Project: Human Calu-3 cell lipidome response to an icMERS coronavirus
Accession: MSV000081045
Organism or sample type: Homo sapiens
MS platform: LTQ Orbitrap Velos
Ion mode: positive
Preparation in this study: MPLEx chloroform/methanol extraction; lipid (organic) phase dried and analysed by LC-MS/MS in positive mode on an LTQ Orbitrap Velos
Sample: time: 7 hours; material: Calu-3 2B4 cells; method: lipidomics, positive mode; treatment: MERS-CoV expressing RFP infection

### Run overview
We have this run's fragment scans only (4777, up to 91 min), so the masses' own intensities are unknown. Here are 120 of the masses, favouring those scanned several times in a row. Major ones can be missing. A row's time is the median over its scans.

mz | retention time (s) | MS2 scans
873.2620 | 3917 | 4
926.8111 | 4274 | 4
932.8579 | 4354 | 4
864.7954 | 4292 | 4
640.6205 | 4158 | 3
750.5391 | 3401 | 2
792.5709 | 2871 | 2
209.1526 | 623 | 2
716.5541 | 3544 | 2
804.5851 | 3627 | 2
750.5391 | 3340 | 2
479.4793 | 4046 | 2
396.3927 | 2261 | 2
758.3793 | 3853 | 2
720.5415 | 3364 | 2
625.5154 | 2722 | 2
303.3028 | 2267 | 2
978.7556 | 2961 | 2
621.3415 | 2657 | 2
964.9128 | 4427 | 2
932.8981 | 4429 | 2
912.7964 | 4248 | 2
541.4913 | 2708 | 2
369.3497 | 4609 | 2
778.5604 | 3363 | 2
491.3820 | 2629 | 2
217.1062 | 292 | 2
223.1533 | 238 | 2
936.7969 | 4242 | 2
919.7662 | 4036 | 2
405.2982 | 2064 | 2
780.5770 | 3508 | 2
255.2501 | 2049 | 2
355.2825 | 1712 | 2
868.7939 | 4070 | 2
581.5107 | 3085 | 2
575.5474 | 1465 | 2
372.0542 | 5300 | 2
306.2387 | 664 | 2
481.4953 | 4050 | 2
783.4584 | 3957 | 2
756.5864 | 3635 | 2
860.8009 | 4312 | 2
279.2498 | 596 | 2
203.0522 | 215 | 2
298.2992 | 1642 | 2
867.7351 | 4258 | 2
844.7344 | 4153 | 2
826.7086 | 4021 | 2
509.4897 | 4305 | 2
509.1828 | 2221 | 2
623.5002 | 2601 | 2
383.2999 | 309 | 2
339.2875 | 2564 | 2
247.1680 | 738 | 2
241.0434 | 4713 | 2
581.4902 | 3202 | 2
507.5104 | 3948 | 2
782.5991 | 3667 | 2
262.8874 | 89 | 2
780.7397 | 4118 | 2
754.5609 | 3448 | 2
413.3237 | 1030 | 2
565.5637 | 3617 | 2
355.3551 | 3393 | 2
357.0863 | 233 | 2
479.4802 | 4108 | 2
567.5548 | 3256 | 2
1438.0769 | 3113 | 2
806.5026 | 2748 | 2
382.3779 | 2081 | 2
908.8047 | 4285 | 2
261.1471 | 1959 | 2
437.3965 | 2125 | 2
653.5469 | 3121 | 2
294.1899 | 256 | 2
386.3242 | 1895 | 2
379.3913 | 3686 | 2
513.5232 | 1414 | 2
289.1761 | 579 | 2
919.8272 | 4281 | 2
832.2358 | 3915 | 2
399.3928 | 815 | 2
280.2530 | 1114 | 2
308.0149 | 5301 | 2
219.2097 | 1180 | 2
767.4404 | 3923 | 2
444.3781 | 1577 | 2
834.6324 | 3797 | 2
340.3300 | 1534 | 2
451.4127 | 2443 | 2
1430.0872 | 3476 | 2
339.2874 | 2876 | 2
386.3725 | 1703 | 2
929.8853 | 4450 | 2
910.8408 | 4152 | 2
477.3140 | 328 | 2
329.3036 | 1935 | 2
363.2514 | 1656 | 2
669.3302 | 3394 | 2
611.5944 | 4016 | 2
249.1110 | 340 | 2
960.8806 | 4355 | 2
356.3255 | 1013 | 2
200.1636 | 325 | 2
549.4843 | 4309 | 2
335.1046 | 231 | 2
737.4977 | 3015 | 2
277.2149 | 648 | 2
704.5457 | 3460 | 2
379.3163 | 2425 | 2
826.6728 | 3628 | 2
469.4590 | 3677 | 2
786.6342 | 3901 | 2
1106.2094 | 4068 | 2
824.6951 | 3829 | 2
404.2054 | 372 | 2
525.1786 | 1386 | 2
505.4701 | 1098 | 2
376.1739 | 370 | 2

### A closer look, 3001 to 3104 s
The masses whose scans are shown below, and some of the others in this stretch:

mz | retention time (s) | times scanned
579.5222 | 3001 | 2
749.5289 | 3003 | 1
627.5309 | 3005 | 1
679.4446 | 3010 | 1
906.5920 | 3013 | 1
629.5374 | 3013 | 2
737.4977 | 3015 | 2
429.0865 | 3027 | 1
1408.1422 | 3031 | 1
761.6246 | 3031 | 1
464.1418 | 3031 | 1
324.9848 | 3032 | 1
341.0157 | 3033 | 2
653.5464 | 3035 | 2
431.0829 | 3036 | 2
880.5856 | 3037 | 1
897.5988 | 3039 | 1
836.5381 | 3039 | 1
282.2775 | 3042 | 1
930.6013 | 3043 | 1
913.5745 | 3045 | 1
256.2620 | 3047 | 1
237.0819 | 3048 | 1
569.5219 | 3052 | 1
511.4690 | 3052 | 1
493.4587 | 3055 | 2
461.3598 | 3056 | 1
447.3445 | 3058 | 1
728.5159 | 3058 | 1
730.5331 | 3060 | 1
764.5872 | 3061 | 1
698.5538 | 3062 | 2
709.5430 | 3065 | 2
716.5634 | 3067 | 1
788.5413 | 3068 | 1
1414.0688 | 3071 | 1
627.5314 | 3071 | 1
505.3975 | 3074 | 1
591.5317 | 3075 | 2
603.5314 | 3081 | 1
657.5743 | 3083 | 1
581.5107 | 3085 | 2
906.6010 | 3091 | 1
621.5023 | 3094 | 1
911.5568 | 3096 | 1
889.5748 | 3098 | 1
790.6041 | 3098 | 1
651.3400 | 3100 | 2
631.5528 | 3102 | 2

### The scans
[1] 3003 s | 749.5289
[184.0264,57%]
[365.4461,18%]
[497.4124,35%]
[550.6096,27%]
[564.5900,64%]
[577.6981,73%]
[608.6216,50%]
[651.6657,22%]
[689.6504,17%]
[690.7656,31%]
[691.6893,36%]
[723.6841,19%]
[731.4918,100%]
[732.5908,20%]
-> Ion formula probably C40H78O10P+. This ion alone may not settle the call. Some main peaks are unassigned, so the spectrum may be mixed.

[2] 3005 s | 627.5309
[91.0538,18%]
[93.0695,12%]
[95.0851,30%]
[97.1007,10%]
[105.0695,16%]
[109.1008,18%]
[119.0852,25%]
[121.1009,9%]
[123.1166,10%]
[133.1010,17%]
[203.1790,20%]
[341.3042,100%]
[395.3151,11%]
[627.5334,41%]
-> Ion formula probably C41H71O4+.
Fragment ions:
91.0538: C7H7+
93.0695: C7H9+
95.0851: C7H11+
97.1007: C7H13+
105.0695: C8H9+
109.1008: C8H13+
119.0852: C9H11+
121.1009: C9H13+
123.1166: C9H15+
133.1010: C10H13+
203.1790: C15H23+
341.3042: C21H41O3+
395.3151: C24H43O4+
627.5334: C41H71O4+ (precursor)

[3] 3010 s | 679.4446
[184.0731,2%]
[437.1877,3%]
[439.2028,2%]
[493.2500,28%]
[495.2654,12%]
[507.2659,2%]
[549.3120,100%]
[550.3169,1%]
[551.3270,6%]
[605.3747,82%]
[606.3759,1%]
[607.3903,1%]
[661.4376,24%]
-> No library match. Ranked ion formulas (unconfirmed): C42H64O5P+ 0.56; C32H63N4O11+ 0.26. If right, neutral C42H63O5P, [M+H]+. Assuming C42H64O5P+: assigned ions: 661.4376 C42H62O4P+, 605.3747 C38H54O4P+, 551.3270 C34H48O4P+, 549.3120 C34H46O4P+, 495.2654 C30H40O4P+, 493.2500 C30H38O4P+. Mass differences fit H2O to 661.4376.

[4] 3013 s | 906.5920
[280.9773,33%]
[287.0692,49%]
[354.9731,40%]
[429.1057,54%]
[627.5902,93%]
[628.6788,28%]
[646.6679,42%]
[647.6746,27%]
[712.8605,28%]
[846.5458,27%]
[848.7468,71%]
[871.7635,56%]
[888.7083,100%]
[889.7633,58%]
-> Ion formula probably C47H87NO13P+. What was isolated is the M+2 isotope of that ion.

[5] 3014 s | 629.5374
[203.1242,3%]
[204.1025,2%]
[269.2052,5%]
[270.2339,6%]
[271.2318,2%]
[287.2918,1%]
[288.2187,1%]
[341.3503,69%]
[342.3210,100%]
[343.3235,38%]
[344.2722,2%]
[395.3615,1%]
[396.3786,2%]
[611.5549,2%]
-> Ion formula probably C41H71O4+. What was isolated is the M+2 isotope of that ion.

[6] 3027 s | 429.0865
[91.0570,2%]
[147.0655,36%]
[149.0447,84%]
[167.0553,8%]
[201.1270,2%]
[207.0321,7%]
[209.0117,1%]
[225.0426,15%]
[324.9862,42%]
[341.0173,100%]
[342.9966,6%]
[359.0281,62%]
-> Reads as siloxane background ion.

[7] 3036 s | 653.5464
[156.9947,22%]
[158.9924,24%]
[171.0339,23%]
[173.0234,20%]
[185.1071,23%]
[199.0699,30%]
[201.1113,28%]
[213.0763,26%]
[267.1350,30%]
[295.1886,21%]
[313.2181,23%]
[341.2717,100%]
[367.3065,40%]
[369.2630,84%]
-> The ion is C43H73O4+. A better scan would help confirm this. Some main peaks are unassigned, so the spectrum may be mixed.

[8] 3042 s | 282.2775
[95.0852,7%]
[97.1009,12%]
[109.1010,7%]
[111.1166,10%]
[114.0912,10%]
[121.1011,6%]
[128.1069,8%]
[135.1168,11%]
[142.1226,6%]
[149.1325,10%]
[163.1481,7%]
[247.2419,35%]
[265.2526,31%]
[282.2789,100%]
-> A weak lead: FA 18:1 amide, C18H35NO, [M+H]+.
Fragment ions:
95.0852: C7H11+
97.1009: C7H13+
109.1010: C8H13+
111.1166: C8H15+
114.0912: C6H12NO+
121.1011: C9H13+
128.1069: C7H14NO+
135.1168: C10H15+
142.1226: C8H16NO+
149.1325: C11H17+
247.2419: C18H31+ (H2O + NH3 lost)
265.2526: C18H33O+ (NH3 lost)
282.2789: C18H36NO+ (precursor)

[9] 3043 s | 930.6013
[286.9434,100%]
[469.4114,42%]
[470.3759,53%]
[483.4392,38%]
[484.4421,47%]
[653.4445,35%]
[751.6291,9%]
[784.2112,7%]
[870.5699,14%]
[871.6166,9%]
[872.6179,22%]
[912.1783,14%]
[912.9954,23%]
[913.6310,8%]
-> Ion formula probably C49H89NO13P+.
Fragment ions:
286.9434: C5H4O12P+
483.4392: C30H59O4+

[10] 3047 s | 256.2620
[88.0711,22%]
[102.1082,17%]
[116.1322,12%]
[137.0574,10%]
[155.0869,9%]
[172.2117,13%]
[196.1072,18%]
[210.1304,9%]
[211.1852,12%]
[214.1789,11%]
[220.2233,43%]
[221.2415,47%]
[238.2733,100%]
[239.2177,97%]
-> Ion formula probably C16H34NO+. Some main peaks are unassigned, so the spectrum may be mixed.

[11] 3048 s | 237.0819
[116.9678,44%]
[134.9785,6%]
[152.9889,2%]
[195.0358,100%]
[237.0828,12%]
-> Reads as inorganic or metal-containing ion.

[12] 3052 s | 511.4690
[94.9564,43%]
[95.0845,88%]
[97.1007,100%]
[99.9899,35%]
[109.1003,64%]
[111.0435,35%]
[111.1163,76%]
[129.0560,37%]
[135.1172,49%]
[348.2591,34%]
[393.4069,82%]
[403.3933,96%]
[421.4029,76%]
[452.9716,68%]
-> Ion formula probably C32H63O4+.

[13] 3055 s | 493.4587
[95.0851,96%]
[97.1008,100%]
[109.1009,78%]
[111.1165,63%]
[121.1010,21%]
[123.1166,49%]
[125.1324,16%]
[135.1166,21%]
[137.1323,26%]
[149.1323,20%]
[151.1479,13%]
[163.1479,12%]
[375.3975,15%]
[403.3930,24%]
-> Ion formula probably C32H61O3+. This ion alone may not settle the call.
Fragment ions:
95.0851: C7H11+
97.1008: C7H13+
109.1009: C8H13+
111.1165: C8H15+
121.1010: C9H13+
123.1166: C9H15+
125.1324: C9H17+
135.1166: C10H15+
137.1323: C10H17+
149.1323: C11H17+
151.1479: C11H19+
163.1479: C12H19+
375.3975: C27H51+
403.3930: C28H51O+ (C4H10O2 lost)

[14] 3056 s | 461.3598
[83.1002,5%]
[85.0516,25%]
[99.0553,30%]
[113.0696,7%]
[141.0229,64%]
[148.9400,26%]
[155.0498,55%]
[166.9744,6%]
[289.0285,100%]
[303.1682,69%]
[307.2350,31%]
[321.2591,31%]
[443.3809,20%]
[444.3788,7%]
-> The ion is C29H49O4+. A better scan would help confirm this. Some main peaks are unassigned, so the spectrum may be mixed.

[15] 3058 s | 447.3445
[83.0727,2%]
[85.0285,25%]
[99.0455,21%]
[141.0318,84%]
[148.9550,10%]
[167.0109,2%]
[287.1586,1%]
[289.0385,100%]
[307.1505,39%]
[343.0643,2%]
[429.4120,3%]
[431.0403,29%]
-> Ion formula probably C28H47O4+. A better scan would help confirm this. Some main peaks are unassigned, so the spectrum may be mixed.

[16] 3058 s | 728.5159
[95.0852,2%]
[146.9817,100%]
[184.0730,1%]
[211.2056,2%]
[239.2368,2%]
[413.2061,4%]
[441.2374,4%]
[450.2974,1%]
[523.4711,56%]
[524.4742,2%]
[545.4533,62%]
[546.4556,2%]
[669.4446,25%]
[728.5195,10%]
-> Ion C38H76NNaO8P+, likely [M+Na]+ of C38H76NO8P; structure open. Likely class: Glycerophospholipids.
Fragment ions:
146.9817: C2H5NaO4P+
545.4533: C33H62NaO4+
669.4446: C35H67NaO8P+ (C3H9N lost)
728.5195: C38H76NNaO8P+ (precursor)

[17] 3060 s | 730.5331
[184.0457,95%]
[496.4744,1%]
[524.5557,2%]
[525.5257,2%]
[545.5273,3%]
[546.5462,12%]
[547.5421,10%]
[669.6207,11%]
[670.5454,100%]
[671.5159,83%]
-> Ion formula probably C40H77NO8P+. A better scan would help confirm this. Some main peaks are unassigned, so the spectrum may be mixed.

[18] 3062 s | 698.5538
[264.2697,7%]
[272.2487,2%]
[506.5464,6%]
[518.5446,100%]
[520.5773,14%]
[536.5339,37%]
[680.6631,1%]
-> Reads as inorganic or metal-containing ion.

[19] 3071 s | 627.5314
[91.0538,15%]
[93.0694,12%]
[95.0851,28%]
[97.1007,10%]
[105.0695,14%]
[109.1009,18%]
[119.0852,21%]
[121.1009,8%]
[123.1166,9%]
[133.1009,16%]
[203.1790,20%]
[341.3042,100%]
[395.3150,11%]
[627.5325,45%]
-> Ion formula probably C41H71O4+.
Fragment ions:
91.0538: C7H7+
93.0694: C7H9+
95.0851: C7H11+
97.1007: C7H13+
105.0695: C8H9+
109.1009: C8H13+
119.0852: C9H11+
121.1009: C9H13+
123.1166: C9H15+
133.1009: C10H13+
203.1790: C15H23+
341.3042: C21H41O3+
395.3150: C24H43O4+
627.5325: C41H71O4+ (precursor)

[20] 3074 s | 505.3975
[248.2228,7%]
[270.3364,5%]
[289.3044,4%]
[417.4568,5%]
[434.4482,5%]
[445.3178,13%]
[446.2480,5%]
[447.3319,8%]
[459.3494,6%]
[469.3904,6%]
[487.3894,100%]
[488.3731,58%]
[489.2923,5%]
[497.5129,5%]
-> The ion is C30H53N2O4+.
Fragment ions:
445.3178: C27H43NO4+•
487.3894: C30H51N2O3+ (H2O lost)
488.3731: C30H50NO4+ (NH3 lost)

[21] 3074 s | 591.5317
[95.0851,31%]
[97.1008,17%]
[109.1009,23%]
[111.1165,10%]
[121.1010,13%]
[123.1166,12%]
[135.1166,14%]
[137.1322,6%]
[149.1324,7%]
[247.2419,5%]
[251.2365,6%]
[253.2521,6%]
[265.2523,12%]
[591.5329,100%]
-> The ion is C38H71O4+. Likely class: Glycerolipids.
Fragment ions:
95.0851: C7H11+
97.1008: C7H13+
109.1009: C8H13+
111.1165: C8H15+
121.1010: C9H13+
123.1166: C9H15+
135.1166: C10H15+
137.1322: C10H17+
149.1324: C11H17+
247.2419: C18H31+
251.2365: C17H31O+
253.2521: C17H33O+
265.2523: C18H33O+
591.5329: C38H71O4+ (precursor)

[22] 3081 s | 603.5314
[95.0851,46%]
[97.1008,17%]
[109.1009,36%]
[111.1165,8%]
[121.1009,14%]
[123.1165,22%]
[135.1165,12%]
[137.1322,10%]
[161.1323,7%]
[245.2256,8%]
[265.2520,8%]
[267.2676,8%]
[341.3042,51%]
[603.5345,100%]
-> Ion C39H71O4+, likely [M+H-H2O]+ of C39H72O5; structure open. Likely class: Glycerolipids.
Fragment ions:
95.0851: C7H11+
97.1008: C7H13+
109.1009: C8H13+
111.1165: C8H15+
121.1009: C9H13+
123.1165: C9H15+
135.1165: C10H15+
137.1322: C10H17+
161.1323: C12H17+
245.2256: C18H29+
265.2520: C18H33O+
267.2676: C18H35O+
341.3042: C21H41O3+
603.5345: C39H71O4+ (precursor)

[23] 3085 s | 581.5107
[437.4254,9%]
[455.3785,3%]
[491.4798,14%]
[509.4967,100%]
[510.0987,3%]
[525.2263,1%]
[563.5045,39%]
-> Ion formula probably C36H69O5+.

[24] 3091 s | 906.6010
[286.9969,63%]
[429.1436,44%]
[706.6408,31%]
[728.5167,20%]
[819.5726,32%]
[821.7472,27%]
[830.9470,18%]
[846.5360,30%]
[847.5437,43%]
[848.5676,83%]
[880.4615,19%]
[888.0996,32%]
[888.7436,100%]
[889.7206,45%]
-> Ion formula probably C47H89NO13P+. A better scan would help confirm this.

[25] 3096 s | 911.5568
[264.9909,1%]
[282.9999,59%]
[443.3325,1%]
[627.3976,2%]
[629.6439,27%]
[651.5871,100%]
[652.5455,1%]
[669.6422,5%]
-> Ion C47H85NaO13P+, likely [M+Na]+ of C47H85O13P; structure open. A better scan would help confirm this.
Fragment ions:
651.5871: C39H80NaO5+

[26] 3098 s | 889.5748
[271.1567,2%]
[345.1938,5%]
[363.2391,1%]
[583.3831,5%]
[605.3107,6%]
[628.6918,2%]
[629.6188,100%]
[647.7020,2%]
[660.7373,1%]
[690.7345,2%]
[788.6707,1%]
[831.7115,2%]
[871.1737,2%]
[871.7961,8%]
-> Elutes with scan 25, and the two masses fit one molecule, C47H85O13P, as [M+Na]+ there and [M+H]+ here. So this ion is probably C47H86O13P+.

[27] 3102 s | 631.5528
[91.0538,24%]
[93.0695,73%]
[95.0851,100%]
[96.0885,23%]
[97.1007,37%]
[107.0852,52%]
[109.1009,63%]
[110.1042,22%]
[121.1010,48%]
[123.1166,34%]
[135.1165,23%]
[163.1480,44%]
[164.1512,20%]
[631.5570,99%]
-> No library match. Ranked ion formulas (unconfirmed): C43H71N2O+ 0.20. Small ions: 163.1480 C12H19+, 135.1165 C10H15+, 123.1166 C9H15+, 121.1010 C9H13+, 109.1009 C8H13+, 107.0852 C8H11+, 97.1007 C7H13+, 95.0851 C7H11+, 93.0695 C7H9+, 91.0538 C7H7+.

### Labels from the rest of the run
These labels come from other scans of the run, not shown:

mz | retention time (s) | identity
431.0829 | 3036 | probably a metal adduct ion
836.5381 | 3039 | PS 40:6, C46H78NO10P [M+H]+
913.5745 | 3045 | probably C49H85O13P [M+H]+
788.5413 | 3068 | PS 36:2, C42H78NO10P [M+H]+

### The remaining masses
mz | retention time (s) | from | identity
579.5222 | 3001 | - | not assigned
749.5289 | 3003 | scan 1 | tentatively C40H78O10P+ (the spectrum may be mixed)
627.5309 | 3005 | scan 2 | tentatively C41H71O4+
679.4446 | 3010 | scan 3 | not assigned
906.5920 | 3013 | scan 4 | perhaps an isotope peak of C47H87NO13P+
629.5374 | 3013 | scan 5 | perhaps an isotope peak of C41H71O4+
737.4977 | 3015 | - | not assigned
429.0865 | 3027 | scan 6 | probably a siloxane background ion
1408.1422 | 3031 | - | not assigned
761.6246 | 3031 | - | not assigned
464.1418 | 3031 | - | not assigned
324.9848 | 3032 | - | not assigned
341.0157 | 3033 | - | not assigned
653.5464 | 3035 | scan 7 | probably C43H73O4+ (the spectrum may be mixed)
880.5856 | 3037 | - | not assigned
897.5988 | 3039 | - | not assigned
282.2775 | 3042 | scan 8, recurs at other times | tentatively FA 18:1 amide, C18H35NO [M+H]+, usually a lab contaminant (perhaps background, or a peak's tail)
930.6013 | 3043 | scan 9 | tentatively C49H89NO13P+
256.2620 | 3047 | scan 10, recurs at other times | tentatively C16H34NO+ (the spectrum may be mixed) (perhaps background, or a peak's tail)
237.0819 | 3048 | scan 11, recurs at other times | probably an inorganic or metal-containing ion (perhaps background, or a peak's tail)
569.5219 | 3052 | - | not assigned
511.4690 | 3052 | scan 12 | tentatively C32H63O4+
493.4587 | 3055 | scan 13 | tentatively C32H61O3+
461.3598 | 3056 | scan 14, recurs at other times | probably C29H49O4+ (the spectrum may be mixed) (perhaps background, or a peak's tail)
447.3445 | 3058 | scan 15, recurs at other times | tentatively C28H47O4+ (the spectrum may be mixed) (perhaps background, or a peak's tail)
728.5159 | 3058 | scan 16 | probably C38H76NO8P [M+Na]+
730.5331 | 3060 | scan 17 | tentatively C40H77NO8P+ (the spectrum may be mixed)
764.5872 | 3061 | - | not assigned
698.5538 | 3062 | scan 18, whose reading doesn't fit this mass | not assigned
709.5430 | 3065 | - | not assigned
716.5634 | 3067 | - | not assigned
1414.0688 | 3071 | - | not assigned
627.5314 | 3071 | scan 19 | tentatively C41H71O4+
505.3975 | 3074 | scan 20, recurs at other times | C30H53N2O4+ (perhaps background, or a peak's tail)
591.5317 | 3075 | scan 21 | C38H71O4+
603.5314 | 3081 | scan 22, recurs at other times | probably C39H72O5 [M+H-H2O]+ (perhaps background, or a peak's tail)
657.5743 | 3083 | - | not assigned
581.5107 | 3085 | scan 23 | tentatively C36H69O5+
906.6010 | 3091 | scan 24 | tentatively C47H89NO13P+
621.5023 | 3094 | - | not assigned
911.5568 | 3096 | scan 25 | probably C47H85O13P [M+Na]+
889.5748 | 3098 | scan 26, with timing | probably [M+H]+ of the molecule that gives 911.5568 (C47H85O13P)
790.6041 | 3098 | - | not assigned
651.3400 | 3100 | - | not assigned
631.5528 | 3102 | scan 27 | not assigned

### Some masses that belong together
- At 3096 s, 2 masses probably come from one molecule, C47H85O13P: 911.5568 [M+Na]+ and 889.5748 [M+H]+.